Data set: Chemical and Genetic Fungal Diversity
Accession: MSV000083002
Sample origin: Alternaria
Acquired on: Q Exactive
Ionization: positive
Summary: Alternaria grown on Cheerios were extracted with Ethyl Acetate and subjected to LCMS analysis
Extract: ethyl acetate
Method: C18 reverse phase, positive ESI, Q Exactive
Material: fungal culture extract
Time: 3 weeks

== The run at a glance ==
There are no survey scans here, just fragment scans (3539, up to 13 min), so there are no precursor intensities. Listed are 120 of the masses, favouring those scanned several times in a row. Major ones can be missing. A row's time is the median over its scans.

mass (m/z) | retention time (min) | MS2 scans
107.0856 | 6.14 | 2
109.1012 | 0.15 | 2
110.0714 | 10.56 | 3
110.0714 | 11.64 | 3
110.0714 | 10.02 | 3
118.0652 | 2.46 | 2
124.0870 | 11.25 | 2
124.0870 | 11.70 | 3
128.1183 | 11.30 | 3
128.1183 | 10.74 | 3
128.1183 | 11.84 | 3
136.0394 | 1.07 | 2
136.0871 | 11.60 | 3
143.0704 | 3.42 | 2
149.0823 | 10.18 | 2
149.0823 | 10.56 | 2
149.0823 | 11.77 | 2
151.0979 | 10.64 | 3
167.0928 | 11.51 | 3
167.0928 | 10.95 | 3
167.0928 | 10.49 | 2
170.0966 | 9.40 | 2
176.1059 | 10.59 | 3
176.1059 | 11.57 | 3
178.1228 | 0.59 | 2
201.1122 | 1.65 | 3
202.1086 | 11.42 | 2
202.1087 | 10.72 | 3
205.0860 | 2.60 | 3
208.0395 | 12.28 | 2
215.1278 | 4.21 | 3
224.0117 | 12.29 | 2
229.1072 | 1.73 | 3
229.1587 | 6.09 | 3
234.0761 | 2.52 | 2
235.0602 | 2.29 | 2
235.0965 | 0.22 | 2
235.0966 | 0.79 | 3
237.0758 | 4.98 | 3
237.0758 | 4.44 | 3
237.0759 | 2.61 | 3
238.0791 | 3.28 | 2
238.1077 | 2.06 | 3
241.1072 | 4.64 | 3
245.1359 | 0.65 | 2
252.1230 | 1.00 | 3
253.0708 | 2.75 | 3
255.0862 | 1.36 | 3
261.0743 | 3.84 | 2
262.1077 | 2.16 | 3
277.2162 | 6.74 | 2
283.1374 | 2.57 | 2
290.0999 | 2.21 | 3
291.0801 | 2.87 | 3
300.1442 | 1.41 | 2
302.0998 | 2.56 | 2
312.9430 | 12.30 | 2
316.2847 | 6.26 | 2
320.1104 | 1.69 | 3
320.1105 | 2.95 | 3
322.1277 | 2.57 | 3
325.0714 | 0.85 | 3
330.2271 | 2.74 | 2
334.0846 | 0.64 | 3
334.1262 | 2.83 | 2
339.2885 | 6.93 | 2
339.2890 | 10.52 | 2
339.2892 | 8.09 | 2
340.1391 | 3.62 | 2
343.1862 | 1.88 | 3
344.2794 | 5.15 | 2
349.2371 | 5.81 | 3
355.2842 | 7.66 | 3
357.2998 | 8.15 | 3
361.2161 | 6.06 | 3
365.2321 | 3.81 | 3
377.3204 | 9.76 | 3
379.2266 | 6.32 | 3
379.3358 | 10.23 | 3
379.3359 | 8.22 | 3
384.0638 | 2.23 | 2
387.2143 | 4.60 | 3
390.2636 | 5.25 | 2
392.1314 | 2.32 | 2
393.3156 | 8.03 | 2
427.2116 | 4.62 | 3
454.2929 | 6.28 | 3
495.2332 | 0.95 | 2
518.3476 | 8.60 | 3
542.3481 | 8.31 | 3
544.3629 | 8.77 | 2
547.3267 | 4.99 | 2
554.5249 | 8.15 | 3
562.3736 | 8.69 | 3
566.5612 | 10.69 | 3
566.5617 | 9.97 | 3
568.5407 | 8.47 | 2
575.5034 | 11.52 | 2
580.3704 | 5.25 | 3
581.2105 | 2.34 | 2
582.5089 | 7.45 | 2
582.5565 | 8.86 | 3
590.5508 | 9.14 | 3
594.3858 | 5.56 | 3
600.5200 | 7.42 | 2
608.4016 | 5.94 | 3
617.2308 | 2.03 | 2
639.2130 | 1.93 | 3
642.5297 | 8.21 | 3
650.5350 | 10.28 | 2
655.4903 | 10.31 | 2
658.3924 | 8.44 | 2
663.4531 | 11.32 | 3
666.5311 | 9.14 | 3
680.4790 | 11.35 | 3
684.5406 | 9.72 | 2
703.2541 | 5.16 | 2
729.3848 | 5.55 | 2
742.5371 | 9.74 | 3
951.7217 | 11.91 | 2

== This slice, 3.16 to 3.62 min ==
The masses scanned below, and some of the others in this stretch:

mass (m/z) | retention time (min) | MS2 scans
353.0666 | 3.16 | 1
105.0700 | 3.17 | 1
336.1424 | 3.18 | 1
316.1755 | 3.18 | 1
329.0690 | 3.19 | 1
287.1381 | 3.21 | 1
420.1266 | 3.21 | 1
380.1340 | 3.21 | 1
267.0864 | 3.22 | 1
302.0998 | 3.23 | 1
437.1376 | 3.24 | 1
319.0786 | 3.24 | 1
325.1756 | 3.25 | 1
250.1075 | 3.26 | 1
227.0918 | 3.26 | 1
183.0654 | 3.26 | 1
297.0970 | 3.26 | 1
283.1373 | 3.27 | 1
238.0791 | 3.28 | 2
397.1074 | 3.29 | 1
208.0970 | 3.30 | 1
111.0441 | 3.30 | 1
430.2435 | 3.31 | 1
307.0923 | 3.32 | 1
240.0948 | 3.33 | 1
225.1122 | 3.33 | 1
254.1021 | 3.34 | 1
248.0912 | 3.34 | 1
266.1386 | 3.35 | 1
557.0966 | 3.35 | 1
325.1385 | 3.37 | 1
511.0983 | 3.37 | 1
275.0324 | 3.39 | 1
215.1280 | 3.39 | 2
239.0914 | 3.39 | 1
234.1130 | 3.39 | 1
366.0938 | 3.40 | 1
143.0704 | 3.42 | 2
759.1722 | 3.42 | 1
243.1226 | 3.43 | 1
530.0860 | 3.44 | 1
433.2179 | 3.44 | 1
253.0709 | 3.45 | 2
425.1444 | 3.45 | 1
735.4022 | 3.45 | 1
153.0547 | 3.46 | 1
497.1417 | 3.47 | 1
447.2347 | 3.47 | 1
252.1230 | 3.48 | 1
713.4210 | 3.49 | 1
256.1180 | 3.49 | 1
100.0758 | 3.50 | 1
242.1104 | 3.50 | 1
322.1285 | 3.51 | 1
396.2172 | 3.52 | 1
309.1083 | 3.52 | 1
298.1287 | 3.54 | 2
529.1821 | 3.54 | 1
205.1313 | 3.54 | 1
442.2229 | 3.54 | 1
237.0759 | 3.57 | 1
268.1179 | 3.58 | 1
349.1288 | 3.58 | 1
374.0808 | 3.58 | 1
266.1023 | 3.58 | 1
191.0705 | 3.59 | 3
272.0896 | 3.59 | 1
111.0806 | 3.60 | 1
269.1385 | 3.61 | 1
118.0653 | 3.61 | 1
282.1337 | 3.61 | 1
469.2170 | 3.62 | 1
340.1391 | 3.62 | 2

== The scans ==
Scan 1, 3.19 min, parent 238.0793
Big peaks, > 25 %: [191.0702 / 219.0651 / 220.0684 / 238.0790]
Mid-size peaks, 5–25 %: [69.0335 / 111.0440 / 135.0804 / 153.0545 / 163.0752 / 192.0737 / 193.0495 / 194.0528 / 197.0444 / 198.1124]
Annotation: Tentatively Radicinin, CC=Cc1cc2c(c(=O)o1)C(=O)C(O)C(C)O2 (C12H12O5, [M+H]+). What was isolated is the M+1 isotope of that ion. Confidence 0.59.

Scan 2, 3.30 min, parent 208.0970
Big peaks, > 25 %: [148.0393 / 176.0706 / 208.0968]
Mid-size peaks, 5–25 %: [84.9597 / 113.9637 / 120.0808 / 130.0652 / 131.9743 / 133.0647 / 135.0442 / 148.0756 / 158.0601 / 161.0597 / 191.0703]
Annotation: The ion is C11H14NO3+. Confidence 1.00.
Assigned peaks: 120.0808: C8H10N+ (loss of C3H4O3); 130.0652: C9H8N+ (loss of C2H6O3); 133.0647: C9H9O+ (loss of C2H5NO2); 135.0442: C8H7O2+ (loss of C3H7NO); 148.0393: C8H6NO2+ (loss of C3H8O); 148.0756: C9H10NO+ (loss of C2H4O2); 158.0601: C10H8NO+; 161.0597: C10H9O2+ (loss of CH5NO); 176.0706: C10H10NO2+ (loss of CH4O); 191.0703: C11H11O3+ (loss of NH3); 208.0968: C11H14NO3+ (precursor)

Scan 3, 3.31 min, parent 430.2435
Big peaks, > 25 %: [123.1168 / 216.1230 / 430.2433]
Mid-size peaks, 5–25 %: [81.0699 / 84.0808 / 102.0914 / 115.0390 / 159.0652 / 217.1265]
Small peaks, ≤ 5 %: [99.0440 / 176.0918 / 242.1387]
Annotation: The ion is C21H36NO8+. Confidence 0.99.
Assigned peaks: 81.0699: C6H9+; 84.0808: C5H10N+; 102.0914: C5H12NO+; 115.0390: C5H7O3+; 123.1168: C9H15+; 159.0652: C7H11O4+; 176.0918: C7H14NO4+; 216.1230: C10H18NO4+; 430.2433: C21H36NO8+ (precursor)

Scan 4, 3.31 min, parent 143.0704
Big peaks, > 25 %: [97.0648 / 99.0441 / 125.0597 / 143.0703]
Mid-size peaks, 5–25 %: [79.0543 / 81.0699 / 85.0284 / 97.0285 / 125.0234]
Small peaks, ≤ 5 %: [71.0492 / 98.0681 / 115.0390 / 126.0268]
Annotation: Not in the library, but it fragments like Phloroglucinol (Oc1cc(O)cc(O)c1) offset by +16.0313 = +CH4. So [M+H]+ of C7H10O3. Treat the relationship as a lead only.
Assigned peaks: 71.0492: C4H7O+ (loss of C3H4O2); 85.0284: C4H5O2+ (loss of C3H6O); 97.0648: C6H9O+ (loss of CH2O2); 99.0441: C5H7O2+ (loss of C2H4O); 125.0597: C7H9O2+ (loss of H2O); 143.0703: C7H11O3+ (precursor)

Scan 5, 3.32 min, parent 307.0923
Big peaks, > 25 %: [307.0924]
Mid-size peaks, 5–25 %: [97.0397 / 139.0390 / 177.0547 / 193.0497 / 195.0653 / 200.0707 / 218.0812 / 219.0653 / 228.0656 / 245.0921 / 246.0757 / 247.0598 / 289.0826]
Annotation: The ion is C14H15N2O6+. Confidence 0.99.
Assigned peaks: 97.0397: C4H5N2O+; 139.0390: C7H7O3+; 177.0547: C10H9O3+; 193.0497: C10H9O4+; 195.0653: C10H11O4+; 200.0707: C12H10NO2+; 218.0812: C12H12NO3+ (loss of C2H3NO3); 219.0653: C12H11O4+ (loss of C2H4N2O2); 228.0656: C13H10NO3+ (loss of CH5NO3); 245.0921: C13H13N2O3+ (loss of CH2O3); 246.0757: C13H12NO4+ (loss of CH3NO2); 247.0598: C13H11O5+ (loss of CH4N2O); 289.0826: C14H13N2O5+ (loss of H2O); 307.0924: C14H15N2O6+ (precursor)

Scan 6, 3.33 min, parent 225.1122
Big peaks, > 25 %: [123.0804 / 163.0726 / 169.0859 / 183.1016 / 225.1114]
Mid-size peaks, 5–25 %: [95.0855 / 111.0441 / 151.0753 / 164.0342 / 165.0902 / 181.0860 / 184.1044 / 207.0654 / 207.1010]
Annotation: C12H17O4+; most likely C12H16O4 as [M+H]+. No structure assigned. Confidence 0.97.
Assigned peaks: 95.0855: C7H11+; 111.0441: C6H7O2+; 123.0804: C8H11O+; 151.0753: C9H11O2+ (loss of C3H6O2); 165.0902: C10H13O2+ (loss of C2H4O2); 169.0859: C9H13O3+ (loss of C3H4O); 181.0860: C10H13O3+ (loss of C2H4O); 183.1016: C10H15O3+ (loss of C2H2O); 207.1010: C12H15O3+ (loss of H2O); 225.1114: C12H17O4+ (precursor)

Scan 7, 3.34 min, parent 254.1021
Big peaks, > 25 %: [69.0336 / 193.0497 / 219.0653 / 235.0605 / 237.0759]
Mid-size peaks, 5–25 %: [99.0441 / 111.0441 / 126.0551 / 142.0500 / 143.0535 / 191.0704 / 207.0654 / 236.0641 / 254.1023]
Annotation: The ion is C12H16NO5+. Confidence 1.00.
Assigned peaks: 69.0336: C4H5O+; 99.0441: C5H7O2+; 111.0441: C6H7O2+; 191.0704: C11H11O3+ (loss of CH5NO2); 193.0497: C10H9O4+ (loss of C2H7NO); 207.0654: C11H11O4+ (loss of CH5NO); 219.0653: C12H11O4+ (loss of H2O + NH3); 237.0759: C12H13O5+ (loss of NH3); 254.1023: C12H16NO5+ (precursor)

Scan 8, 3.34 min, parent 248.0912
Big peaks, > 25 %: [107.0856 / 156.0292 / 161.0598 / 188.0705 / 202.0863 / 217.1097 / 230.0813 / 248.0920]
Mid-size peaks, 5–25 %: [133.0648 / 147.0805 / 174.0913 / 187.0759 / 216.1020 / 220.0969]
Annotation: C13H14NO4+; most likely C13H13NO4 as [M+H]+. No structure assigned. Confidence 0.81.
Assigned peaks: 107.0856: C8H11+; 133.0648: C9H9O+; 147.0805: C10H11O+; 156.0292: C6H6NO4+ (loss of C7H8); 161.0598: C10H9O2+ (loss of C3H5NO2); 174.0913: C11H12NO+ (loss of C2H2O3); 187.0759: C12H11O2+ (loss of CH3NO2); 188.0705: C11H10NO2+ (loss of C2H4O2); 202.0863: C12H12NO2+ (loss of CH2O2); 220.0969: C12H14NO3+ (loss of CO); 230.0813: C13H12NO3+ (loss of H2O); 248.0920: C13H14NO4+ (precursor)

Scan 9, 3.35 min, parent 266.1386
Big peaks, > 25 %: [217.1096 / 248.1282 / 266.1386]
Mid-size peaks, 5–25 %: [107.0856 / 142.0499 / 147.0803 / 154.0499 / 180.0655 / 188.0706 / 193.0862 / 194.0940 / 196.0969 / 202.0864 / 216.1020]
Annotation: The ion is C14H20NO4+. Confidence 1.00.
Assigned peaks: 107.0856: C8H11+; 142.0499: C6H8NO3+; 147.0803: C10H11O+; 154.0499: C7H8NO3+; 180.0655: C9H10NO3+ (loss of C5H10O); 188.0706: C11H10NO2+; 193.0862: C11H13O3+ (loss of C3H7NO); 194.0940: C11H14O3+•; 196.0969: C10H14NO3+ (loss of C4H6O); 202.0864: C12H12NO2+; 216.1020: C13H14NO2+; 217.1096: C13H15NO2+•; 248.1282: C14H18NO3+ (loss of H2O); 266.1386: C14H20NO4+ (precursor)

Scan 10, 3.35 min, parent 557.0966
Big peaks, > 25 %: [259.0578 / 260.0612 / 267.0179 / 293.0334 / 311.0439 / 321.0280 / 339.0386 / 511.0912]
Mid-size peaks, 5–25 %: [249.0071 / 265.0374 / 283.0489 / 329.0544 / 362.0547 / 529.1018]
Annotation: Mass differences fit CO to 529.1018, CH2O2 to 511.0912.

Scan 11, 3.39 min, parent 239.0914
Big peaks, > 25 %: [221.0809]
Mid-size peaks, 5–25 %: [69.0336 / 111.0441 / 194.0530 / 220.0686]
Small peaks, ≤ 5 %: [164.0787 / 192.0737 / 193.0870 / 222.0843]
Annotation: C12H15O5+; most likely C12H14O5 as [M+H]+. No structure assigned. Confidence 0.86.
Assigned peaks: 69.0336: C4H5O+; 111.0441: C6H7O2+; 221.0809: C12H13O4+ (loss of H2O)

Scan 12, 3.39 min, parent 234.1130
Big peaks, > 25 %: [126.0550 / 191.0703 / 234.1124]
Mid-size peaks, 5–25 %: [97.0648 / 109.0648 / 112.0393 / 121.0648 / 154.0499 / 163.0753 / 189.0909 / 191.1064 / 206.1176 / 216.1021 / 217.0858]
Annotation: C13H16NO3+; most likely C13H15NO3 as [M+H]+. No structure assigned. Confidence 0.84.
Assigned peaks: 97.0648: C6H9O+; 109.0648: C7H9O+; 112.0393: C5H6NO2+; 121.0648: C8H9O+; 126.0550: C6H8NO2+; 154.0499: C7H8NO3+ (loss of C6H8); 163.0753: C10H11O2+ (loss of C3H5NO); 189.0909: C12H13O2+ (loss of CH3NO); 191.0703: C11H11O3+ (loss of C2H5N); 191.1064: C12H15O2+ (loss of HNCO); 206.1176: C12H16NO2+ (loss of CO); 216.1021: C13H14NO2+ (loss of H2O); 217.0858: C13H13O3+ (loss of NH3); 234.1124: C13H16NO3+ (precursor)

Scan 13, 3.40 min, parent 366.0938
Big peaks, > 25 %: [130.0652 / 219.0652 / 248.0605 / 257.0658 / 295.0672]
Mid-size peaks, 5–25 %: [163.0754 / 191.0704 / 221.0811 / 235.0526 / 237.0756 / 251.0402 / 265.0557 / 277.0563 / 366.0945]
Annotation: Low-mass fragments fit 130.0652 C9H8N+.

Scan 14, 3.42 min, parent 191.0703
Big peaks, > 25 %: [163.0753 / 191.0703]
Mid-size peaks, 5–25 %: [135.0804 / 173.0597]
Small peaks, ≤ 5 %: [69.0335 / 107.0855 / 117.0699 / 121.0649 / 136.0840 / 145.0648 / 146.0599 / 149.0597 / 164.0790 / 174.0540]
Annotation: The ion is C11H11O3+. Confidence 1.00.
Assigned peaks: 69.0335: C4H5O+; 107.0855: C8H11+ (loss of C3O3); 117.0699: C9H9+ (loss of C2H2O3); 121.0649: C8H9O+ (loss of C3H2O2); 135.0804: C9H11O+ (loss of C2O2); 145.0648: C10H9O+ (loss of CH2O2); 149.0597: C9H9O2+ (loss of C2H2O); 163.0753: C10H11O2+ (loss of CO); 173.0597: C11H9O2+ (loss of H2O); 191.0703: C11H11O3+ (precursor)

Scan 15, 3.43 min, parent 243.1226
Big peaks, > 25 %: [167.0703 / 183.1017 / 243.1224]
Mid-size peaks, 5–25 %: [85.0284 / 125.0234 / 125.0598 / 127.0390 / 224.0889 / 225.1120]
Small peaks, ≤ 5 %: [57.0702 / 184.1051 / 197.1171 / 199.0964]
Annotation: C12H19O5+; most likely C12H18O5 as [M+H]+. No structure assigned. Confidence 0.99.
Assigned peaks: 57.0702: C4H9+; 85.0284: C4H5O2+; 125.0234: C6H5O3+; 125.0598: C7H9O2+; 127.0390: C6H7O3+; 167.0703: C9H11O3+ (loss of C3H8O2); 183.1017: C10H15O3+ (loss of C2H4O2); 197.1171: C11H17O3+ (loss of CH2O2); 225.1120: C12H17O4+ (loss of H2O); 243.1224: C12H19O5+ (precursor)

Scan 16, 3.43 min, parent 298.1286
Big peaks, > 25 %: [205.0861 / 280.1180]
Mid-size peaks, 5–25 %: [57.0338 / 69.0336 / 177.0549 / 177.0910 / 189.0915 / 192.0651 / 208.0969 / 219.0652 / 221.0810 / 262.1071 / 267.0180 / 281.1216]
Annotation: C14H20NO6+; most likely C14H19NO6 as [M+H]+. No structure assigned. Confidence 0.72.
Structure candidates for C14H19NO6 [M+H]+, most likely first: 33% Triticone E, CCC=C1C=CC(=O)C(O)C12C(=O)N(OC)C(C)(O)C2O; 67% other
Assigned peaks: 57.0338: C3H5O+; 69.0336: C4H5O+; 177.0549: C10H9O3+; 177.0910: C11H13O2+; 189.0915: C12H13O2+; 192.0651: C10H10NO3+; 205.0861: C12H13O3+ (loss of C2H7NO3); 208.0969: C11H14NO3+ (loss of C3H6O3); 219.0652: C12H11O4+; 221.0810: C12H13O4+ (loss of C2H7NO2); 262.1071: C14H16NO4+ (loss of 2 H2O); 280.1180: C14H18NO5+ (loss of H2O)

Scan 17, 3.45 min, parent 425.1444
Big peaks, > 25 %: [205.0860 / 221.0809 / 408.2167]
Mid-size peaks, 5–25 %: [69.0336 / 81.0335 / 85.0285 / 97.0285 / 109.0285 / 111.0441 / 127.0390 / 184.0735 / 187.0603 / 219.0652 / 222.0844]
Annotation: C20H25O10+; most likely C20H24O10 as [M+H]+. No structure assigned. Confidence 0.78.
Assigned peaks: 69.0336: C4H5O+; 81.0335: C5H5O+; 85.0285: C4H5O2+; 97.0285: C5H5O2+; 109.0285: C6H5O2+; 111.0441: C6H7O2+; 127.0390: C6H7O3+; 187.0603: C8H11O5+; 205.0860: C12H13O3+; 219.0652: C12H11O4+; 221.0809: C12H13O4+

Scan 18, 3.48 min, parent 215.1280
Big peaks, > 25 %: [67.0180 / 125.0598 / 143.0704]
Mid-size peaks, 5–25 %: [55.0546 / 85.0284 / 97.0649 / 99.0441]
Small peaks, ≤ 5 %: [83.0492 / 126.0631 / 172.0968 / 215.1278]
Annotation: C11H19O4+; most likely C11H18O4 as [M+H]+. No structure assigned. Confidence 0.89.
Assigned peaks: 55.0546: C4H7+; 67.0180: C4H3O+; 85.0284: C4H5O2+; 97.0649: C6H9O+; 99.0441: C5H7O2+; 125.0598: C7H9O2+ (loss of C4H10O2); 143.0704: C7H11O3+ (loss of C4H8O); 215.1278: C11H19O4+ (precursor)

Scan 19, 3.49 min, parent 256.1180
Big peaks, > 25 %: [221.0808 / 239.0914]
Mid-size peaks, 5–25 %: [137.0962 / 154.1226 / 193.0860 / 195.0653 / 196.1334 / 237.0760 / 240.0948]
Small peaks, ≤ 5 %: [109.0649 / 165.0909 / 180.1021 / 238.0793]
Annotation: The ion is C12H18NO5+. Confidence 1.00.
Assigned peaks: 109.0649: C7H9O+; 137.0962: C9H13O+; 154.1226: C9H16NO+; 165.0909: C10H13O2+ (loss of C2H5NO3); 180.1021: C10H14NO2+ (loss of C2H4O3); 193.0860: C11H13O3+ (loss of CH5NO2); 195.0653: C10H11O4+ (loss of C2H7NO); 221.0808: C12H13O4+ (loss of H2O + NH3); 239.0914: C12H15O5+ (loss of NH3)

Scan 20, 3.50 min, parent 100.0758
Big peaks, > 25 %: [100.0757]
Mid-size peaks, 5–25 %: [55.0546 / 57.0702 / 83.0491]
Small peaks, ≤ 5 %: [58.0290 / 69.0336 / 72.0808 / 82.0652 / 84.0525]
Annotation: The ion is C5H10NO+. Confidence 1.00.
Assigned peaks: 55.0546: C4H7+ (loss of CH3NO); 57.0702: C4H9+ (loss of HNCO); 58.0290: C2H4NO+ (loss of C3H6); 69.0336: C4H5O+ (loss of CH5N); 72.0808: C4H10N+ (loss of CO); 83.0491: C5H7O+ (loss of NH3); 100.0757: C5H10NO+ (precursor)

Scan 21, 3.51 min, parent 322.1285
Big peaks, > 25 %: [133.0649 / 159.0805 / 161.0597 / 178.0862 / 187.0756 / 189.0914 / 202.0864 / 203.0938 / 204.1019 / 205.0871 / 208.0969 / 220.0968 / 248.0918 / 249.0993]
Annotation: The ion is C16H20NO6+. Confidence 0.99.
Assigned peaks: 133.0649: C9H9O+; 159.0805: C11H11O+; 161.0597: C10H9O2+; 178.0862: C10H12NO2+; 187.0756: C12H11O2+; 189.0914: C12H13O2+; 202.0864: C12H12NO2+; 203.0938: C12H13NO2+•; 204.1019: C12H14NO2+; 208.0969: C11H14NO3+; 220.0968: C12H14NO3+; 248.0918: C13H14NO4+ (loss of C3H6O2); 249.0993: C13H15NO4+•

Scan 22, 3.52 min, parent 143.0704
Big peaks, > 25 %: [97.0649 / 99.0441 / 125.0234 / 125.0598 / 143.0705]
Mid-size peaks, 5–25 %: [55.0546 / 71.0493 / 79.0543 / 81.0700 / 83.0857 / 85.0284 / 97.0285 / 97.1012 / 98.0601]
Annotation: The ion is C7H11O3+. Confidence 0.99.
Assigned peaks: 55.0546: C4H7+ (loss of C3H4O3); 71.0493: C4H7O+ (loss of C3H4O2); 79.0543: C6H7+ (loss of CH2O2 + H2O); 81.0700: C6H9+ (loss of CH2O3); 85.0284: C4H5O2+ (loss of C3H6O); 97.0285: C5H5O2+ (loss of C2H6O); 97.0649: C6H9O+ (loss of CH2O2); 99.0441: C5H7O2+ (loss of C2H4O); 125.0598: C7H9O2+ (loss of H2O); 143.0705: C7H11O3+ (precursor)

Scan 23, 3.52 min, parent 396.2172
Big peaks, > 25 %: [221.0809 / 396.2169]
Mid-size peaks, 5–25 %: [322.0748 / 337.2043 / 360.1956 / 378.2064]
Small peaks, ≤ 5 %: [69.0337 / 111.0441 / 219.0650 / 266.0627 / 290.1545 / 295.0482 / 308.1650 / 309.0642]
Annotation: Best ion formula, uncertain: C24H30NO4+. Confidence 0.83.
Assigned peaks: 69.0337: C4H5O+; 111.0441: C6H7O2+; 219.0650: C12H11O4+; 221.0809: C12H13O4+; 290.1545: C20H20NO+; 308.1650: C20H22NO2+ (loss of C4H8O2); 337.2043: C22H27NO2+•; 360.1956: C24H26NO2+ (loss of 2 H2O); 378.2064: C24H28NO3+ (loss of H2O); 396.2169: C24H30NO4+ (precursor)

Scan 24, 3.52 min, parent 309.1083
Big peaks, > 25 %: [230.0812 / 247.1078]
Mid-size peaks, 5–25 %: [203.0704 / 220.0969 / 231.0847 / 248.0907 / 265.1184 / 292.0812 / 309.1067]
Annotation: The ion is C14H17N2O6+. Confidence 1.00.
Assigned peaks: 203.0704: C12H11O3+; 220.0969: C12H14NO3+ (loss of C2H3NO3); 230.0812: C13H12NO3+ (loss of CH5NO3); 247.1078: C13H15N2O3+ (loss of CH2O3); 265.1184: C13H17N2O4+ (loss of CO2); 292.0812: C14H14NO6+ (loss of NH3); 309.1067: C14H17N2O6+ (precursor)

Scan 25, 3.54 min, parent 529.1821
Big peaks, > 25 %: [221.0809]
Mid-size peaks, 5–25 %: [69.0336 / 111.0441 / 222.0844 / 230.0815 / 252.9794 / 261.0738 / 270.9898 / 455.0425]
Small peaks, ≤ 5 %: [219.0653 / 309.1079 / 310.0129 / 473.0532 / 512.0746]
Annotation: Low-mass fragments fit 111.0441 C6H7O2+, 69.0336 C4H5O+.

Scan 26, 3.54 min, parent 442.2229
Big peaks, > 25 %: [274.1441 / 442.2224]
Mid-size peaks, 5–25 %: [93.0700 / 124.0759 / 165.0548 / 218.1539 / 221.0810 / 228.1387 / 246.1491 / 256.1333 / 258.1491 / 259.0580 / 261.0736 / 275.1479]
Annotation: The ion is C25H32NO6+. Confidence 0.96.
Assigned peaks: 93.0700: C7H9+; 124.0759: C7H10NO+; 165.0548: C9H9O3+; 218.1539: C14H20NO+; 221.0810: C12H13O4+; 228.1387: C15H18NO+; 246.1491: C15H20NO2+; 256.1333: C16H18NO2+; 258.1491: C16H20NO2+; 274.1441: C16H20NO3+; 442.2224: C25H32NO6+ (precursor)

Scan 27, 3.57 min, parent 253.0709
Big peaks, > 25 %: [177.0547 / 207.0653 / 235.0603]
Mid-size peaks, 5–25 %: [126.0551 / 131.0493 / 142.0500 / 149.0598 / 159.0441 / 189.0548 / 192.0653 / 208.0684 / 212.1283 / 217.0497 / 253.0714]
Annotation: C12H13O6+; most likely C12H12O6 as [M+H]+. No structure assigned. Confidence 0.92.
Assigned peaks: 131.0493: C9H7O+; 149.0598: C9H9O2+; 159.0441: C10H7O2+ (loss of C2H6O4); 177.0547: C10H9O3+ (loss of C2H4O3); 189.0548: C11H9O3+ (loss of CH2O2 + H2O); 207.0653: C11H11O4+ (loss of CH2O2); 217.0497: C12H9O4+ (loss of 2 H2O); 235.0603: C12H11O5+ (loss of H2O); 253.0714: C12H13O6+ (precursor)

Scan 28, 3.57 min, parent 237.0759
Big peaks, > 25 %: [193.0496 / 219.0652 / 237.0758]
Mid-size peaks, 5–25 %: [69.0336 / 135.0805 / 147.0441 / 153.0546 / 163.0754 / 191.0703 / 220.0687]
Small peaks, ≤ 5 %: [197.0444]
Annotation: The ion is C12H13O5+. Confidence 1.00. Class: Organooxygen compounds.
Assigned peaks: 69.0336: C4H5O+; 135.0805: C9H11O+; 147.0441: C9H7O2+ (loss of C3H6O3); 153.0546: C8H9O3+ (loss of C4H4O2); 163.0754: C10H11O2+ (loss of C2H2O3); 191.0703: C11H11O3+ (loss of CH2O2); 193.0496: C10H9O4+ (loss of C2H4O); 219.0652: C12H11O4+ (loss of H2O); 237.0758: C12H13O5+ (precursor)

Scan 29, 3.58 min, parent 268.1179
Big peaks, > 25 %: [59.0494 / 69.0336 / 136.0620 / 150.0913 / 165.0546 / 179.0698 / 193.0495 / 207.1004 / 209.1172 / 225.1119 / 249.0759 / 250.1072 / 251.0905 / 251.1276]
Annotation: The ion is C13H18NO5+. Confidence 0.90.
Assigned peaks: 59.0494: C3H7O+; 69.0336: C4H5O+; 150.0913: C9H12NO+; 165.0546: C9H9O3+; 179.0698: C10H11O3+ (loss of C3H7NO2); 193.0495: C10H9O4+ (loss of C3H9NO); 209.1172: C12H17O3+ (loss of CHNO2); 225.1119: C12H17O4+ (loss of HNCO); 250.1072: C13H16NO4+ (loss of H2O); 251.0905: C13H15O5+ (loss of NH3)

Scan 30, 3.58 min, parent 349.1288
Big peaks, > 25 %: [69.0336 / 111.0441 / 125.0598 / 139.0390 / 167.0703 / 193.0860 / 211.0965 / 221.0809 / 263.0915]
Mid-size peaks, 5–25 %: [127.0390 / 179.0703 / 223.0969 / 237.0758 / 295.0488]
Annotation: C18H21O7+; most likely C18H20O7 as [M+H]+. No structure assigned. Confidence 0.96.
Assigned peaks: 69.0336: C4H5O+; 111.0441: C6H7O2+; 125.0598: C7H9O2+; 127.0390: C6H7O3+; 139.0390: C7H7O3+; 167.0703: C9H11O3+; 179.0703: C10H11O3+; 193.0860: C11H13O3+; 211.0965: C11H15O4+; 221.0809: C12H13O4+; 223.0969: C12H15O4+; 237.0758: C12H13O5+; 263.0915: C14H15O5+ (loss of C4H6O2)

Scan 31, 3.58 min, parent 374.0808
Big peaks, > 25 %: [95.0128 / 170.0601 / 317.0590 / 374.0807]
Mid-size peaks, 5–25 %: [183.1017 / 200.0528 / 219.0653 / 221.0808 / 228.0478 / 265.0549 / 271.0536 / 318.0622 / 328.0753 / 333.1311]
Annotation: Best ion formula, uncertain: C17H16N3O5S+. Confidence 0.51.
Assigned peaks: 95.0128: C5H3O2+; 200.0528: C12H10NS+; 219.0653: C12H11O4+; 221.0808: C12H13O4+; 228.0478: C13H10NOS+; 265.0549: C16H11NOS+•; 271.0536: C14H11N2O2S+; 317.0590: C15H13N2O4S+ (loss of C2H3NO); 328.0753: C16H14N3O3S+ (loss of CH2O2); 374.0807: C17H16N3O5S+ (precursor)

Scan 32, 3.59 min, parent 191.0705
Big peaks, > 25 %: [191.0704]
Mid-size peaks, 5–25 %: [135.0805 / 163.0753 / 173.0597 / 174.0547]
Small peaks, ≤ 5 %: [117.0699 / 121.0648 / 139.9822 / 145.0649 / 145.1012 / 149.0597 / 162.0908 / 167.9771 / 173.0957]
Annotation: The ion is C11H11O3+. Possibly formed in the source. Confidence 1.00.
Assigned peaks: 117.0699: C9H9+ (loss of C2H2O3); 121.0648: C8H9O+ (loss of C3H2O2); 135.0805: C9H11O+ (loss of C2O2); 145.0649: C10H9O+ (loss of CH2O2); 149.0597: C9H9O2+ (loss of C2H2O); 163.0753: C10H11O2+ (loss of CO); 173.0597: C11H9O2+ (loss of H2O); 191.0704: C11H11O3+ (precursor)

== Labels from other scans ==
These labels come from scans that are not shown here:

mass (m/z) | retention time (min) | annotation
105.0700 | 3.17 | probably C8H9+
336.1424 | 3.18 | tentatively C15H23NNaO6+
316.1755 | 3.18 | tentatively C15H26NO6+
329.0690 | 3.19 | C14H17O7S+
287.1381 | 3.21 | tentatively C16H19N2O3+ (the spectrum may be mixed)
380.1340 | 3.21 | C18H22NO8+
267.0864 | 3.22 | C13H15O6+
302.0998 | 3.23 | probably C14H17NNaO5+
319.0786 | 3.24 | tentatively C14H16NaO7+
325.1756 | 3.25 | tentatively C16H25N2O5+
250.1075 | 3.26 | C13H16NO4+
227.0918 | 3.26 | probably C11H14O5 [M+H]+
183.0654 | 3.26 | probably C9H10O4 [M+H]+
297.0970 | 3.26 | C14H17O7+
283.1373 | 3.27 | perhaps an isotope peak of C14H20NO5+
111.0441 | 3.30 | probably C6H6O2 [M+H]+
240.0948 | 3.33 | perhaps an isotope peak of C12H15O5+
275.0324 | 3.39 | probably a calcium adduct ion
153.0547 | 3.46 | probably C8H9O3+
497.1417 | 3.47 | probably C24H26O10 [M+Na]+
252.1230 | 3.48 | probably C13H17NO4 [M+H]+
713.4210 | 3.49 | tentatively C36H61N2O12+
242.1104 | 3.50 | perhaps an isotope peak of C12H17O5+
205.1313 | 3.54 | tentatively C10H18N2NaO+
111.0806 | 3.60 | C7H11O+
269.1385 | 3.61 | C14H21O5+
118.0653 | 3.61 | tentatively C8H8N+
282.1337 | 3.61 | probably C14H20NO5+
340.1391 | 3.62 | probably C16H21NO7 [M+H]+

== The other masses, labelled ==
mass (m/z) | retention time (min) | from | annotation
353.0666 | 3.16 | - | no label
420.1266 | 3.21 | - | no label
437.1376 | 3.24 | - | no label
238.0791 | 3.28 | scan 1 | perhaps an isotope peak of C12H13O5+
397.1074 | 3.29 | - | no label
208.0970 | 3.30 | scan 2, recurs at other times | C11H14NO3+ (perhaps background, or a peak's tail)
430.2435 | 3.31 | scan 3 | C21H36NO8+
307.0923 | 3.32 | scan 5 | C14H15N2O6+
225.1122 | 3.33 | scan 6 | probably C12H16O4 [M+H]+
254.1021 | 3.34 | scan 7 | C12H16NO5+
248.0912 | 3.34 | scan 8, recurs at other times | probably C13H13NO4 [M+H]+ (perhaps background, or a peak's tail)
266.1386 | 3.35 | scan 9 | C14H20NO4+
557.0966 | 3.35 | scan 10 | no label
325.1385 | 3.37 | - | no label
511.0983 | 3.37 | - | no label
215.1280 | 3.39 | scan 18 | probably C11H18O4 [M+H]+
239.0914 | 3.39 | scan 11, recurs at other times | probably C12H14O5 [M+H]+ (perhaps background, or a peak's tail)
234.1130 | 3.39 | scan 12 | probably C13H15NO3 [M+H]+
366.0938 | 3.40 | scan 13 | no label
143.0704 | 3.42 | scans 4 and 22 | probably C7H10O3 [M+H]+
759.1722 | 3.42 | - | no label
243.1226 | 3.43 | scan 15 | probably C12H18O5 [M+H]+
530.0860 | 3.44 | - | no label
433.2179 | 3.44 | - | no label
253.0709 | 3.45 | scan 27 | probably C12H12O6 [M+H]+
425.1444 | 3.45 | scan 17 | probably C20H24O10 [M+H]+
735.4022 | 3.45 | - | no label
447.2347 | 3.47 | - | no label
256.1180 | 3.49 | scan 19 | C12H18NO5+
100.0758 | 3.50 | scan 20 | C5H10NO+
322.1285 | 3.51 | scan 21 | C16H20NO6+
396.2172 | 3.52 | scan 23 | tentatively C24H30NO4+
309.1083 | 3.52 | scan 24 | C14H17N2O6+
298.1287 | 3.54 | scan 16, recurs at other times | probably C14H19NO6 [M+H]+ (perhaps background, or a peak's tail)
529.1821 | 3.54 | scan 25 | no label
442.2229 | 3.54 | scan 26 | C25H32NO6+
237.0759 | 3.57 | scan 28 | C12H13O5+
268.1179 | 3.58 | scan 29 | C13H18NO5+
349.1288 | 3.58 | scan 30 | probably C18H20O7 [M+H]+
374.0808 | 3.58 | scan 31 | tentatively C17H16N3O5S+
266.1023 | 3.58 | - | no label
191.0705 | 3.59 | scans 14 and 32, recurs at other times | C11H11O3+ (perhaps background, or a peak's tail)
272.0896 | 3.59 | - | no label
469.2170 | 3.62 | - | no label